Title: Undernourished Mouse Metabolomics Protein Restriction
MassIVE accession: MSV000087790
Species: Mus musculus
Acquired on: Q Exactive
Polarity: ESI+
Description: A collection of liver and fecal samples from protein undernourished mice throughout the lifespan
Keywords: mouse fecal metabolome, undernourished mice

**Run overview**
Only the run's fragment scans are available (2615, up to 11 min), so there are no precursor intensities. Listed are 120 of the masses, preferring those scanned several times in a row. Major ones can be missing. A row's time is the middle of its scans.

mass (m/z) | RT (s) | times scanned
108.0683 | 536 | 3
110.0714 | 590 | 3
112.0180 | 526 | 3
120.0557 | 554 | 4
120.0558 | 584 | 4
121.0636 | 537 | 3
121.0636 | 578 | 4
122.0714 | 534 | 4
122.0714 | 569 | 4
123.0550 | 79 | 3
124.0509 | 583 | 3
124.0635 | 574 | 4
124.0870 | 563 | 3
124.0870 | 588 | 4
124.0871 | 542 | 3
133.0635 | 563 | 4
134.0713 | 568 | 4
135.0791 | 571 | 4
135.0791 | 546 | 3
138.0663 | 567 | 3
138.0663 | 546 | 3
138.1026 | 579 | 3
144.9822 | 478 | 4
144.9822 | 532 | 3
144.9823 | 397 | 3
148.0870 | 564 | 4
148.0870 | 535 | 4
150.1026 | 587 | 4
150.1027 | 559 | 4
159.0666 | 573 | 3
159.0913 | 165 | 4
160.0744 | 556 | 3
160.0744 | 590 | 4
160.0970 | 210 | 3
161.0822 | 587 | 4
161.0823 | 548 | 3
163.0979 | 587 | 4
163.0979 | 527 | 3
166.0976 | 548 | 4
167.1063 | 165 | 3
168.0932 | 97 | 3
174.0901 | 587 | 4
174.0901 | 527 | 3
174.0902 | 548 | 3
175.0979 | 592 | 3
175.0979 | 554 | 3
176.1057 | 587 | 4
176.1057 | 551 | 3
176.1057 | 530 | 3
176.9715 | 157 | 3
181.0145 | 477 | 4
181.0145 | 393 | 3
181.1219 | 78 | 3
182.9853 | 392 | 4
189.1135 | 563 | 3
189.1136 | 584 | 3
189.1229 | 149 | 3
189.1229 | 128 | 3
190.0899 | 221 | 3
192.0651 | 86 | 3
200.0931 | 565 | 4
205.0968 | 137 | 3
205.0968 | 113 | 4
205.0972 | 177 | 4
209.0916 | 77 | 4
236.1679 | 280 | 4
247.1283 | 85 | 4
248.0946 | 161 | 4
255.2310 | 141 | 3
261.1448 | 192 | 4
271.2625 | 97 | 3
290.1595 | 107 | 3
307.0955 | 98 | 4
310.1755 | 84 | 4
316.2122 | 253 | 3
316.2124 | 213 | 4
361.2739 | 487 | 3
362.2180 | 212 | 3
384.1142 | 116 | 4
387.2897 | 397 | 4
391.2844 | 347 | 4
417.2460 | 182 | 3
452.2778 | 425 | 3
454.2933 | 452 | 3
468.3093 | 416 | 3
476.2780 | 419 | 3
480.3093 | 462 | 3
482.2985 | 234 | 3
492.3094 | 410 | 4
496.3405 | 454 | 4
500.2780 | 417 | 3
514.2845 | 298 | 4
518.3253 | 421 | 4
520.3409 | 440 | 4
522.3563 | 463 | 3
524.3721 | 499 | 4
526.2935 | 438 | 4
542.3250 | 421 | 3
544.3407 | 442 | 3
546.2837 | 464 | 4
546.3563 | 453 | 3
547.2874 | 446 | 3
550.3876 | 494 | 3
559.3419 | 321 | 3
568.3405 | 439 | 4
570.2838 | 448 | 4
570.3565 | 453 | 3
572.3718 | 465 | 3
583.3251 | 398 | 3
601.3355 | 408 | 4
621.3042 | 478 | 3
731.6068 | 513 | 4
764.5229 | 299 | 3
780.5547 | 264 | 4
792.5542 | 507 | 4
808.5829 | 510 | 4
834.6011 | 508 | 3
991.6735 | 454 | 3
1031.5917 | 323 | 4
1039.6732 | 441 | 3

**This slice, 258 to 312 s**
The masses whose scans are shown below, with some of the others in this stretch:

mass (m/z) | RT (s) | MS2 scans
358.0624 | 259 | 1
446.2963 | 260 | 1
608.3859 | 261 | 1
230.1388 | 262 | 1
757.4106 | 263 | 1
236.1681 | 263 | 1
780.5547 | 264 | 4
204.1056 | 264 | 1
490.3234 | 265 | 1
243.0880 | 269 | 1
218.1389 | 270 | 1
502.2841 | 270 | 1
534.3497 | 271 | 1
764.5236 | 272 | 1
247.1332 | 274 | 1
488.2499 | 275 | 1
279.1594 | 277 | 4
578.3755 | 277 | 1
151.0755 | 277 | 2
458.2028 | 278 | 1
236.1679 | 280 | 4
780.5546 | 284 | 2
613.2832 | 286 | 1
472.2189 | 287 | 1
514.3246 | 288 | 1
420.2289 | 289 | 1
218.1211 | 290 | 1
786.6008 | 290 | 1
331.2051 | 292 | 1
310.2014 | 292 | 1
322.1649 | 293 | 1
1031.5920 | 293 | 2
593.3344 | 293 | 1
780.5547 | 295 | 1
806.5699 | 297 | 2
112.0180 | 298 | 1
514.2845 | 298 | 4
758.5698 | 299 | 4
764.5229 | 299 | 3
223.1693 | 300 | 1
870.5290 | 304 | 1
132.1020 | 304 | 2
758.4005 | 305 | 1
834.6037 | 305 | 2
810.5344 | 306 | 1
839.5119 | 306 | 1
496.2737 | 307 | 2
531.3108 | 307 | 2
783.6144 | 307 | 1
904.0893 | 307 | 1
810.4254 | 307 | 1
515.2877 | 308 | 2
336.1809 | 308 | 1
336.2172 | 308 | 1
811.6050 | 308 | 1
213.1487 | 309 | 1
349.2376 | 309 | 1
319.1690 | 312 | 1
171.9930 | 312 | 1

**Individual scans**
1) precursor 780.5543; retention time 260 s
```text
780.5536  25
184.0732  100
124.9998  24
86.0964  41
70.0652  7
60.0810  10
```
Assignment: Lipid: PC 36:5 (C44H78NO8P, [M+H]+).
Annotated peaks:
  780.5536 = C44H79NO8P+ (precursor)
  184.0732 = C5H15NO4P+
  124.9998 = C2H6O4P+
  86.0964 = C5H12N+
  70.0652 = C4H8N+
  60.0810 = C3H10N+

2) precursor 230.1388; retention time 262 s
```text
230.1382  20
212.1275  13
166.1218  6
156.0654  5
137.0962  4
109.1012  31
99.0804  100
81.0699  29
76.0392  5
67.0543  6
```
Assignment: The ion is C11H20NO4+. Likely class: Carboxylic acids and derivatives.
Annotated peaks:
  230.1382 = C11H20NO4+ (precursor)
  212.1275 = C11H18NO3+ (H2O lost)
  166.1218 = C10H16NO+ (CH2O2 + H2O lost)
  156.0654 = C7H10NO3+ (C4H10O lost)
  137.0962 = C9H13O+ (C2H7NO3 lost)
  109.1012 = C8H13+
  99.0804 = C6H11O+
  81.0699 = C6H9+
  76.0392 = C2H6NO2+
  67.0543 = C5H7+

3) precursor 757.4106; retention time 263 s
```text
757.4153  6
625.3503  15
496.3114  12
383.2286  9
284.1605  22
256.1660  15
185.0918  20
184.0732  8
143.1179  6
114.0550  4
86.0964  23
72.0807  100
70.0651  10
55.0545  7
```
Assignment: Likely formula C33H56N8O12 ([M+H]+, ion C33H57N8O12+).
Annotated peaks:
  757.4153 = C33H57N8O12+ (precursor)
  625.3503 = C24H49N8O11+
  284.1605 = C13H22N3O4+
  256.1660 = C12H22N3O3+
  185.0918 = C8H13N2O3+
  143.1179 = C7H15N2O+
  114.0550 = C5H8NO2+
  86.0964 = C5H12N+
  72.0807 = C4H10N+
  70.0651 = C4H8N+
  55.0545 = C4H7+

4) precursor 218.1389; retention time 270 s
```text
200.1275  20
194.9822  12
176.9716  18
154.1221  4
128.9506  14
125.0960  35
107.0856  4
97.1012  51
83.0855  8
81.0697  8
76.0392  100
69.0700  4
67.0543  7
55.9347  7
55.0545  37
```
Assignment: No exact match. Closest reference: 3-hydroxynonanoyl glycine, CCCCCCC(O)CC(=O)NCC(=O)O ([M+H]+ 232.1543), shifted by -14.0157 (-CH2). So [M+H]+ of C10H19NO4. Probably one CH2 fewer (demethylated form or lower homolog); the site is not known. Treat the relationship as a lead only.
Annotated peaks:
  200.1275 = C10H18NO3+ (H2O lost)
  154.1221 = C9H16NO+ (CH2O2 + H2O lost)
  125.0960 = C8H13O+ (C2H7NO3 lost)
  107.0856 = C8H11+
  97.1012 = C7H13+
  83.0855 = C6H11+
  81.0697 = C6H9+
  76.0392 = C2H6NO2+
  69.0700 = C5H9+
  67.0543 = C5H7+
  55.0545 = C4H7+

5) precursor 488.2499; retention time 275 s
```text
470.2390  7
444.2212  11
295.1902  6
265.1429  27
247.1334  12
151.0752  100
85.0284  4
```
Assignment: Formula only (level 4): ion C23H38NO10+; adduct uncertain.
Annotated peaks:
  470.2390 = C23H36NO9+ (H2O lost)
  444.2212 = C21H34NO9+ (C2H4O lost)
  295.1902 = C17H27O4+
  265.1429 = C15H21O4+
  247.1334 = C15H19O3+
  151.0752 = C9H11O2+
  85.0284 = C4H5O2+

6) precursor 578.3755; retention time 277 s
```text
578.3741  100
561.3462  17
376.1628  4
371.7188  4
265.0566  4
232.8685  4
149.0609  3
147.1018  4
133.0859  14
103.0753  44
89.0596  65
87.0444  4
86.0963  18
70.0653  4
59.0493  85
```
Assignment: The ion is C25H56NO13+. Likely class: Organooxygen compounds.
Annotated peaks:
  578.3741 = C25H56NO13+ (precursor)
  561.3462 = C25H53O13+ (NH3 lost)
  147.1018 = C7H15O3+
  133.0859 = C6H13O3+
  103.0753 = C5H11O2+
  89.0596 = C4H9O2+
  87.0444 = C4H7O2+
  59.0493 = C3H7O+

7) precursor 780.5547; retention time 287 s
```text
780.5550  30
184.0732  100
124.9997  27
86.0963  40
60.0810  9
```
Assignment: Level 3: PC 36:5 | C44H78NO8P | [M+H]+.
Annotated peaks:
  780.5550 = C44H79NO8P+ (precursor)
  184.0732 = C5H15NO4P+
  124.9997 = C2H6O4P+
  86.0963 = C5H12N+
  60.0810 = C3H10N+

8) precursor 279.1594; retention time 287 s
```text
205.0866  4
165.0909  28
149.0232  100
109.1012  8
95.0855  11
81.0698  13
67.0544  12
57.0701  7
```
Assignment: [M+H]+ of C16H22O4. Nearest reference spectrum Dibutyl phthalate, CCCCOC(=O)c1ccccc1C(=O)OCCCC; the fit is partial, so an isomer is as likely.
Annotated peaks:
  149.0232 = C8H5O3+
  109.1012 = C8H13+
  95.0855 = C7H11+
  81.0698 = C6H9+
  67.0544 = C5H7+
  57.0701 = C4H9+

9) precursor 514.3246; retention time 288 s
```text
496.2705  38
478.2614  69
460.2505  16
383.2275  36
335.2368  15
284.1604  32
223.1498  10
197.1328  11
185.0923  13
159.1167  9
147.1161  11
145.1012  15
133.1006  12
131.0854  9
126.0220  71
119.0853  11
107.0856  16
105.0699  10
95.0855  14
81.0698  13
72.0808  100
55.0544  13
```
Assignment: Low-mass fragments fit 159.1167 C12H15+, 145.1012 C11H13+, 133.1006 C10H13+, 131.0854 C10H11+, 119.0853 C9H11+, 107.0856 C8H11+, 105.0699 C8H9+, 95.0855 C7H11+, 81.0698 C6H9+, 72.0808 C4H10N+, 55.0544 C4H7+.

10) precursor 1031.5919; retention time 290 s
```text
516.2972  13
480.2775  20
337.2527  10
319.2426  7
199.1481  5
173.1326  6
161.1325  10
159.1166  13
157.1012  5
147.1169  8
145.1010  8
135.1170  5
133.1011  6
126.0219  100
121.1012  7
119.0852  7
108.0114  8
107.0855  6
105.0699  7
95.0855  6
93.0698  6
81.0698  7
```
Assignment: The ion is C52H91N2O14S2+. Likely class: Steroids and steroid derivatives.
Annotated peaks:
  480.2775 = C26H42NO5S+
  319.2426 = C24H31+
  199.1481 = C15H19+
  173.1326 = C13H17+
  161.1325 = C12H17+
  159.1166 = C12H15+
  157.1012 = C12H13+
  147.1169 = C11H15+
  145.1010 = C11H13+
  135.1170 = C10H15+
  133.1011 = C10H13+
  126.0219 = C2H8NO3S+
  121.1012 = C9H13+
  119.0852 = C9H11+
  108.0114 = C2H6NO2S+
  107.0855 = C8H11+
  105.0699 = C8H9+
  95.0855 = C7H11+
  93.0698 = C7H9+
  81.0698 = C6H9+

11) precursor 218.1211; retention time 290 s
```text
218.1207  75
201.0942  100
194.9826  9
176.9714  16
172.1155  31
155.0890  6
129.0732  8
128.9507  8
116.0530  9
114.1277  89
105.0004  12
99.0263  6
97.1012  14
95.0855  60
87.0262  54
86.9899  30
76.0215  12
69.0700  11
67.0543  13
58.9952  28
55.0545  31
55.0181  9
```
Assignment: Likely formula C10H19NO2S ([M+H]+, ion C10H20NO2S+). Likely class: Carboxylic acids and derivatives.
Ranked candidates for C10H19NO2S [M+H]+:
  2-hexyl-1,3-thiazolidine-4-carboxylic acid, CCCCCCC1NC(C(=O)O)CS1: 38%
  other: 62%
Annotated peaks:
  218.1207 = C10H20NO2S+ (precursor)
  201.0942 = C10H17O2S+ (NH3 lost)
  172.1155 = C9H18NS+ (CH2O2 lost)
  155.0890 = C9H15S+ (CH5NO2 lost)
  129.0732 = C7H13S+ (C3H7NO2 lost)
  116.0530 = C5H10NS+
  114.1277 = C7H16N+
  105.0004 = C3H5O2S+
  99.0263 = C5H7S+
  97.1012 = C7H13+
  95.0855 = C7H11+
  87.0262 = C4H7S+
  86.9899 = C3H3OS+
  76.0215 = C2H6NS+
  69.0700 = C5H9+
  67.0543 = C5H7+
  58.9952 = C2H3S+
  55.0545 = C4H7+
  55.0181 = C3H3O+

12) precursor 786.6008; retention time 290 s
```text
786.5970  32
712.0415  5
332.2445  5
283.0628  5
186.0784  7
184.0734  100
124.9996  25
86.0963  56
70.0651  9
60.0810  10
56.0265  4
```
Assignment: Level 3: PC 36:2 | C44H84NO8P | [M+H]+.
Annotated peaks:
  786.5970 = C44H85NO8P+ (precursor)
  184.0734 = C5H15NO4P+
  124.9996 = C2H6O4P+
  86.0963 = C5H12N+
  70.0651 = C4H8N+
  60.0810 = C3H10N+

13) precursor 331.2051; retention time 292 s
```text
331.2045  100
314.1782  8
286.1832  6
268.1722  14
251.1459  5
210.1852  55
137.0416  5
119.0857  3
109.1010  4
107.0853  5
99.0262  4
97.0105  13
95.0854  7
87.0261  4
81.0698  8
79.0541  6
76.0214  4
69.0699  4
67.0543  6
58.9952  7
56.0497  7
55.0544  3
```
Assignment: Likely formula C16H30N2O3S ([M+H]+, ion C16H31N2O3S+).
Annotated peaks:
  331.2045 = C16H31N2O3S+ (precursor)
  314.1782 = C16H28NO3S+ (NH3 lost)
  286.1832 = C15H28NO2S+ (CH3NO lost)
  268.1722 = C15H26NOS+ (CH5NO2 lost)
  251.1459 = C15H23OS+
  210.1852 = C13H24NO+
  137.0416 = C8H9S+
  119.0857 = C9H11+
  109.1010 = C8H13+
  107.0853 = C8H11+
  99.0262 = C5H7S+
  97.0105 = C5H5S+
  95.0854 = C7H11+
  87.0261 = C4H7S+
  81.0698 = C6H9+
  79.0541 = C6H7+
  76.0214 = C2H6NS+
  69.0699 = C5H9+
  67.0543 = C5H7+
  58.9952 = C2H3S+
  56.0497 = C3H6N+
  55.0544 = C4H7+

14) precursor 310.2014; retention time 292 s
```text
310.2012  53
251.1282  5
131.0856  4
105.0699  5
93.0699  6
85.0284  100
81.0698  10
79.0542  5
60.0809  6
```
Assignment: acylcarnitine; CAR 10:3; C17H27NO4; [M+H]+. The chain is known only by its carbons and double bonds.
Annotated peaks:
  310.2012 = C17H28NO4+ (precursor)
  251.1282 = C14H19O4+ (C3H9N lost)
  131.0856 = C10H11+
  105.0699 = C8H9+
  93.0699 = C7H9+
  85.0284 = C4H5O2+
  81.0698 = C6H9+
  79.0542 = C6H7+
  60.0809 = C3H10N+

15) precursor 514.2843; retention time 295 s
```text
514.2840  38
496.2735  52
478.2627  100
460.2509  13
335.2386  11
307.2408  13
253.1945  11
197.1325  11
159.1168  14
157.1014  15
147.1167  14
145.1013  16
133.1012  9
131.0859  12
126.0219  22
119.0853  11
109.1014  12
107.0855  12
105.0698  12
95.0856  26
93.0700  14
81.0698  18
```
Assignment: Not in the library, but it fragments like Taurodeoxycholic acid (CC(CCC(=O)NCCS(=O)(=O)O)C1CCC2C3CCC4CC(O)CCC4(C)C3CC(O)C12C) offset by +13.9793 = +O -H2. Ion C26H44NO7S+, neutral C26H43NO7S. Treat the relationship as a lead only.
Annotated peaks:
  514.2840 = C26H44NO7S+ (precursor)
  496.2735 = C26H42NO6S+ (H2O lost)
  478.2627 = C26H40NO5S+ (2 H2O lost)
  159.1168 = C12H15+
  157.1014 = C12H13+
  147.1167 = C11H15+
  145.1013 = C11H13+
  133.1012 = C10H13+
  131.0859 = C10H11+
  126.0219 = C2H8NO3S+
  119.0853 = C9H11+
  109.1014 = C8H13+
  107.0855 = C8H11+
  105.0698 = C8H9+
  95.0856 = C7H11+
  93.0700 = C7H9+
  81.0698 = C6H9+

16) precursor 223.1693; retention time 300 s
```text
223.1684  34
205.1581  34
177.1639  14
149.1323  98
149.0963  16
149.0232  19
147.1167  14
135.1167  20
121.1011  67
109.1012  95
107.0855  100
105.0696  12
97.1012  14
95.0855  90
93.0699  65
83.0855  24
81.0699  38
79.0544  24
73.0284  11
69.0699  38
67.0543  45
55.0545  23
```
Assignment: The ion is C14H23O2+.
Annotated peaks:
  223.1684 = C14H23O2+ (precursor)
  205.1581 = C14H21O+ (H2O lost)
  177.1639 = C13H21+ (CH2O2 lost)
  149.1323 = C11H17+ (C3H6O2 lost)
  149.0963 = C10H13O+ (C4H10O lost)
  147.1167 = C11H15+ (C3H8O2 lost)
  135.1167 = C10H15+ (C4H8O2 lost)
  121.1011 = C9H13+
  109.1012 = C8H13+
  107.0855 = C8H11+
  105.0696 = C8H9+
  97.1012 = C7H13+
  95.0855 = C7H11+
  93.0699 = C7H9+
  83.0855 = C6H11+
  81.0699 = C6H9+
  79.0544 = C6H7+
  73.0284 = C3H5O2+
  69.0699 = C5H9+
  67.0543 = C5H7+
  55.0545 = C4H7+

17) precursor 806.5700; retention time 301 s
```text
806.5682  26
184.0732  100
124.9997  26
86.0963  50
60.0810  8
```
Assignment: [M+H]+ of PC 38:6, C46H80NO8P (rule-based lipid annotation).
Annotated peaks:
  806.5682 = C46H81NO8P+ (precursor)
  184.0732 = C5H15NO4P+
  124.9997 = C2H6O4P+
  86.0963 = C5H12N+
  60.0810 = C3H10N+

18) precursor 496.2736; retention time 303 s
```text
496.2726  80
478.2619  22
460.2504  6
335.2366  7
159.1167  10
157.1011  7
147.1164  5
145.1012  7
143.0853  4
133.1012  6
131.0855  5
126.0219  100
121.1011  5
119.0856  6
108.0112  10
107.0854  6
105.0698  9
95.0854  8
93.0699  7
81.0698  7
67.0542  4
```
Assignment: The ion is C26H42NO6S+. Likely class: Steroids and steroid derivatives.
Annotated peaks:
  496.2726 = C26H42NO6S+ (precursor)
  478.2619 = C26H40NO5S+ (H2O lost)
  460.2504 = C26H38NO4S+ (2 H2O lost)
  335.2366 = C24H31O+
  159.1167 = C12H15+
  157.1011 = C12H13+
  147.1164 = C11H15+
  145.1012 = C11H13+
  143.0853 = C11H11+
  133.1012 = C10H13+
  131.0855 = C10H11+
  126.0219 = C2H8NO3S+
  121.1011 = C9H13+
  119.0856 = C9H11+
  108.0112 = C2H6NO2S+
  107.0854 = C8H11+
  105.0698 = C8H9+
  95.0854 = C7H11+
  93.0699 = C7H9+
  81.0698 = C6H9+
  67.0542 = C5H7+

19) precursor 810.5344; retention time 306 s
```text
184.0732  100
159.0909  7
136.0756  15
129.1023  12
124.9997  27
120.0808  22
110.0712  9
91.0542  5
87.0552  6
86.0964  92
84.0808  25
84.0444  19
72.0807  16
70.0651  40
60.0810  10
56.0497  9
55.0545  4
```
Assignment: Low-mass fragments fit 136.0756 C8H10NO+, 129.1023 C6H13N2O+, 120.0808 C8H10N+, 110.0712 C5H8N3+, 87.0552 C3H7N2O+, 86.0964 C5H12N+, 84.0808 C5H10N+, 84.0444 C4H6NO+, 72.0807 C4H10N+, 70.0651 C4H8N+, 60.0810 C3H10N+, 56.0497 C3H6N+. Possible markers: 120.0808 (phenylalanine immonium), 84.0808 (lysine or pipecolate immonium), 84.0444 (glutamate or glutamine fragment).

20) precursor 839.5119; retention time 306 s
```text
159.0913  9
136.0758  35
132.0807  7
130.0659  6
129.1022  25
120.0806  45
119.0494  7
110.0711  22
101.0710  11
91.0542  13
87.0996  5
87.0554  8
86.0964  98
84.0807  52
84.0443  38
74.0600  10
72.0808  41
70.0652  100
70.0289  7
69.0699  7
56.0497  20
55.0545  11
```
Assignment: Low-mass fragments fit 159.0913 C10H11N2+, 136.0758 C8H10NO+, 132.0807 C9H10N+, 129.1022 C6H13N2O+, 120.0806 C8H10N+, 110.0711 C5H8N3+, 101.0710 C4H9N2O+, 91.0542 C7H7+, 87.0554 C3H7N2O+, 86.0964 C5H12N+, 84.0807 C5H10N+, 84.0443 C4H6NO+, 74.0600 C3H8NO+, 72.0808 C4H10N+, 70.0652 C4H8N+, 70.0289 C3H4NO+, 69.0699 C5H9+, 56.0497 C3H6N+, 55.0545 C4H7+. Possible markers: 136.0758 (tyrosine immonium), 120.0806 (phenylalanine immonium), 110.0711 (histidine immonium).

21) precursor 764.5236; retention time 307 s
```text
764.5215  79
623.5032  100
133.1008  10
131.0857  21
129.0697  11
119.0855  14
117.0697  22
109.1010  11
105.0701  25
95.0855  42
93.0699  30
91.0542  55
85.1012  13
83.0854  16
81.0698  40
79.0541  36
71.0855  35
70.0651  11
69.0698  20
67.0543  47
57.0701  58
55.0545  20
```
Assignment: phosphatidylethanolamine; PE 38:6; C43H74NO8P; [M+H]+.
Annotated peaks:
  764.5215 = C43H75NO8P+ (precursor)
  623.5032 = C41H67O4+
  133.1008 = C10H13+
  131.0857 = C10H11+
  129.0697 = C10H9+
  119.0855 = C9H11+
  117.0697 = C9H9+
  109.1010 = C8H13+
  105.0701 = C8H9+
  95.0855 = C7H11+
  93.0699 = C7H9+
  91.0542 = C7H7+
  85.1012 = C6H13+
  83.0854 = C6H11+
  81.0698 = C6H9+
  79.0541 = C6H7+
  71.0855 = C5H11+
  70.0651 = C4H8N+
  69.0698 = C5H9+
  67.0543 = C5H7+
  57.0701 = C4H9+
  55.0545 = C4H7+

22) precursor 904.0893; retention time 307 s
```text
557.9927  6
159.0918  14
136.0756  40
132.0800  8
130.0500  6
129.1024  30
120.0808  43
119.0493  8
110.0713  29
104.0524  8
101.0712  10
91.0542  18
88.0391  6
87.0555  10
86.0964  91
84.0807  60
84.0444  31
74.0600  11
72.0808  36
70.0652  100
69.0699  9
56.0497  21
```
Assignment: Low-mass fragments fit 159.0918 C10H11N2+, 136.0756 C8H10NO+, 130.0500 C5H8NO3+, 129.1024 C6H13N2O+, 120.0808 C8H10N+, 110.0713 C5H8N3+, 101.0712 C4H9N2O+, 91.0542 C7H7+, 88.0391 C3H6NO2+, 87.0555 C3H7N2O+, 86.0964 C5H12N+, 84.0807 C5H10N+, 84.0444 C4H6NO+, 74.0600 C3H8NO+, 72.0808 C4H10N+, 70.0652 C4H8N+, 69.0699 C5H9+, 56.0497 C3H6N+. Possible markers: 136.0756 (tyrosine immonium), 120.0808 (phenylalanine immonium), 110.0713 (histidine immonium).

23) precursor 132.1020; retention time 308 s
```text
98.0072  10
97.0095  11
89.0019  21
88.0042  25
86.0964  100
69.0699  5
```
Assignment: Likely formula C6H13NO2 ([M+H]+, ion C6H14NO2+). Likely class: Carboxylic acids and derivatives.
Ranked candidates for C6H13NO2 [M+H]+:
  Leucine, CC(C)CC(N)C(=O)O: 13%
  Isoleucine, CCC(C)C(N)C(=O)O: 6%
  Norleucine, CCCCC(N)C(=O)O: 4%
  other: 77%
Annotated peaks:
  86.0964 = C5H12N+ (CH2O2 lost)
  69.0699 = C5H9+ (CH5NO2 lost)

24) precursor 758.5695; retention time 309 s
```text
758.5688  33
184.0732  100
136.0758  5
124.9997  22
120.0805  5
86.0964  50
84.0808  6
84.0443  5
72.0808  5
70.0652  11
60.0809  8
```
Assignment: PC 34:2, C42H80NO8P, [M+H]+; phosphatidylcholine by its class-specific fragments.
Annotated peaks:
  758.5688 = C42H81NO8P+ (precursor)
  184.0732 = C5H15NO4P+
  136.0758 = C8H10NO+
  124.9997 = C2H6O4P+
  120.0805 = C8H10N+
  86.0964 = C5H12N+
  84.0808 = C5H10N+
  84.0443 = C4H6NO+
  72.0808 = C4H10N+
  70.0652 = C4H8N+
  60.0809 = C3H10N+

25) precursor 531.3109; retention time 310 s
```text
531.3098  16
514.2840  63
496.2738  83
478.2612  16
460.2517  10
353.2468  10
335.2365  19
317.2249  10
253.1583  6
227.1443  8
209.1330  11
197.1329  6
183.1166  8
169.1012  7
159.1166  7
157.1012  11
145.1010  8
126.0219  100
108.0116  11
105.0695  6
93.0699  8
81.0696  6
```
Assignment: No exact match. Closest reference: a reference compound, CC(CCC(=O)O)C1CCC2C3C(O)CC4CC(NCCS(=O)(=O)O)CCC4(C)C3CC(O)C12C ([M+NH4]+ 533.3255), shifted by -2.0157 (-H2). Likely C26H43NO7S, observed as [M+NH4]+. The scaffold is a hypothesis.
Annotated peaks:
  531.3098 = C26H47N2O7S+ (precursor)
  514.2840 = C26H44NO7S+ (NH3 lost)
  496.2738 = C26H42NO6S+ (H2O + NH3 lost)
  478.2612 = C26H40NO5S+ (2 H2O + NH3 lost)
  460.2517 = C26H38NO4S+
  317.2249 = C16H33N2O2S+
  209.1330 = C16H17+
  197.1329 = C15H17+
  183.1166 = C14H15+
  169.1012 = C13H13+
  159.1166 = C12H15+
  157.1012 = C12H13+
  145.1010 = C11H13+
  126.0219 = C2H8NO3S+
  108.0116 = C2H6NO2S+
  105.0695 = C8H9+
  93.0699 = C7H9+
  81.0696 = C6H9+

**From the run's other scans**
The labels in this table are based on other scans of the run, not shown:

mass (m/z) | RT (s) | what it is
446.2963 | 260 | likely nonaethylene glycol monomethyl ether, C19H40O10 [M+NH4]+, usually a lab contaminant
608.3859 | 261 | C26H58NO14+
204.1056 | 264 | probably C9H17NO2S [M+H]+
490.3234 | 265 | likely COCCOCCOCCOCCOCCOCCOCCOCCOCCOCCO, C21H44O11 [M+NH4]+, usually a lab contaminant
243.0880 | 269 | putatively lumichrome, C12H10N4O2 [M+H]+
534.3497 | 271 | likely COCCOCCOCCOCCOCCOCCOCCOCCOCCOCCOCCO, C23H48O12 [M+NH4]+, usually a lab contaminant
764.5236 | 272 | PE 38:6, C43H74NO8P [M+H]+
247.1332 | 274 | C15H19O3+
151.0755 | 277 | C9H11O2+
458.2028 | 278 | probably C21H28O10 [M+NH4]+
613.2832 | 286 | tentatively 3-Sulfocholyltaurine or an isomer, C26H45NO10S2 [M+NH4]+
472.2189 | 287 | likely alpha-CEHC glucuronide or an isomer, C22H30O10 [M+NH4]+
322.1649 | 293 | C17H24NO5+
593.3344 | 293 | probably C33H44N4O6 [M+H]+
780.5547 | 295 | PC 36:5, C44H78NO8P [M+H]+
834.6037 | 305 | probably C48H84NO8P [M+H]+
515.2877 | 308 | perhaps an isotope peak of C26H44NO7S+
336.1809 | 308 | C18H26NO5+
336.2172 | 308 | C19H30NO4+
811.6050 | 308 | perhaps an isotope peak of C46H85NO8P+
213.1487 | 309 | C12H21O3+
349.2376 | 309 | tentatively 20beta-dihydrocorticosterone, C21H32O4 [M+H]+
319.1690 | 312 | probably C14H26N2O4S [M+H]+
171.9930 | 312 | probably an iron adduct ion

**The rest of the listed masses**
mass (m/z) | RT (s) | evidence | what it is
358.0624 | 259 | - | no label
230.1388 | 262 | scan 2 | C11H20NO4+
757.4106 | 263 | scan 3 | probably C33H56N8O12 [M+H]+
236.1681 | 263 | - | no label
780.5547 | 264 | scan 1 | PC 36:5, C44H78NO8P [M+H]+
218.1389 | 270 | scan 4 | probably C10H19NO4 [M+H]+
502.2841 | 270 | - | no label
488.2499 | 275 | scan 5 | C23H38NO10+
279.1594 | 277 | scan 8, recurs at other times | tentatively Dibutyl phthalate or an isomer, C16H22O4 [M+H]+, usually a lab contaminant (perhaps background, or a peak's tail)
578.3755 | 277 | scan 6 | C25H56NO13+, in a PEG-type series, so probably a contaminant
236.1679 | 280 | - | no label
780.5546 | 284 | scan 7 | PC 36:5, C44H78NO8P [M+H]+
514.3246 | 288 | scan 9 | no label
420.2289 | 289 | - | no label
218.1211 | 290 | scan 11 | probably C10H19NO2S [M+H]+
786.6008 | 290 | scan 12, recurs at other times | PC 36:2, C44H84NO8P [M+H]+ (perhaps background, or a peak's tail)
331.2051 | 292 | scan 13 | probably C16H30N2O3S [M+H]+
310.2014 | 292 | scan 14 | CAR 10:3, C17H27NO4 [M+H]+
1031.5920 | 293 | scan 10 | C52H91N2O14S2+
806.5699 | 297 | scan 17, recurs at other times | PC 38:6, C46H80NO8P [M+H]+ (perhaps background, or a peak's tail)
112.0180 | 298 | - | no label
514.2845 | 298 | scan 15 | C26H44NO7S+
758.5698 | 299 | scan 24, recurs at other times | PC 34:2, C42H80NO8P [M+H]+ (perhaps background, or a peak's tail)
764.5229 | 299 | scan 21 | PE 38:6, C43H74NO8P [M+H]+
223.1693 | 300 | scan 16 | C14H23O2+
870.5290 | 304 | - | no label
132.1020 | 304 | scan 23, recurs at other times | probably C6H13NO2 [M+H]+ (perhaps background, or a peak's tail)
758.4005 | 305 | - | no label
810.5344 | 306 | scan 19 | no label
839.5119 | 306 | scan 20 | no label
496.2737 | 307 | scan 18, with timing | probably [M+H-H2O]+ of the molecule that gives 531.3108 (C26H43NO7S)
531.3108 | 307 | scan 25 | probably C26H43NO7S [M+NH4]+
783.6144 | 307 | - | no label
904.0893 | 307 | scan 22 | no label
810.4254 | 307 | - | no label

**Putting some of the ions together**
- At 307 s, 2 masses probably come from one molecule, C26H43NO7S: 531.3108 [M+NH4]+ and 496.2737 [M+H-H2O]+.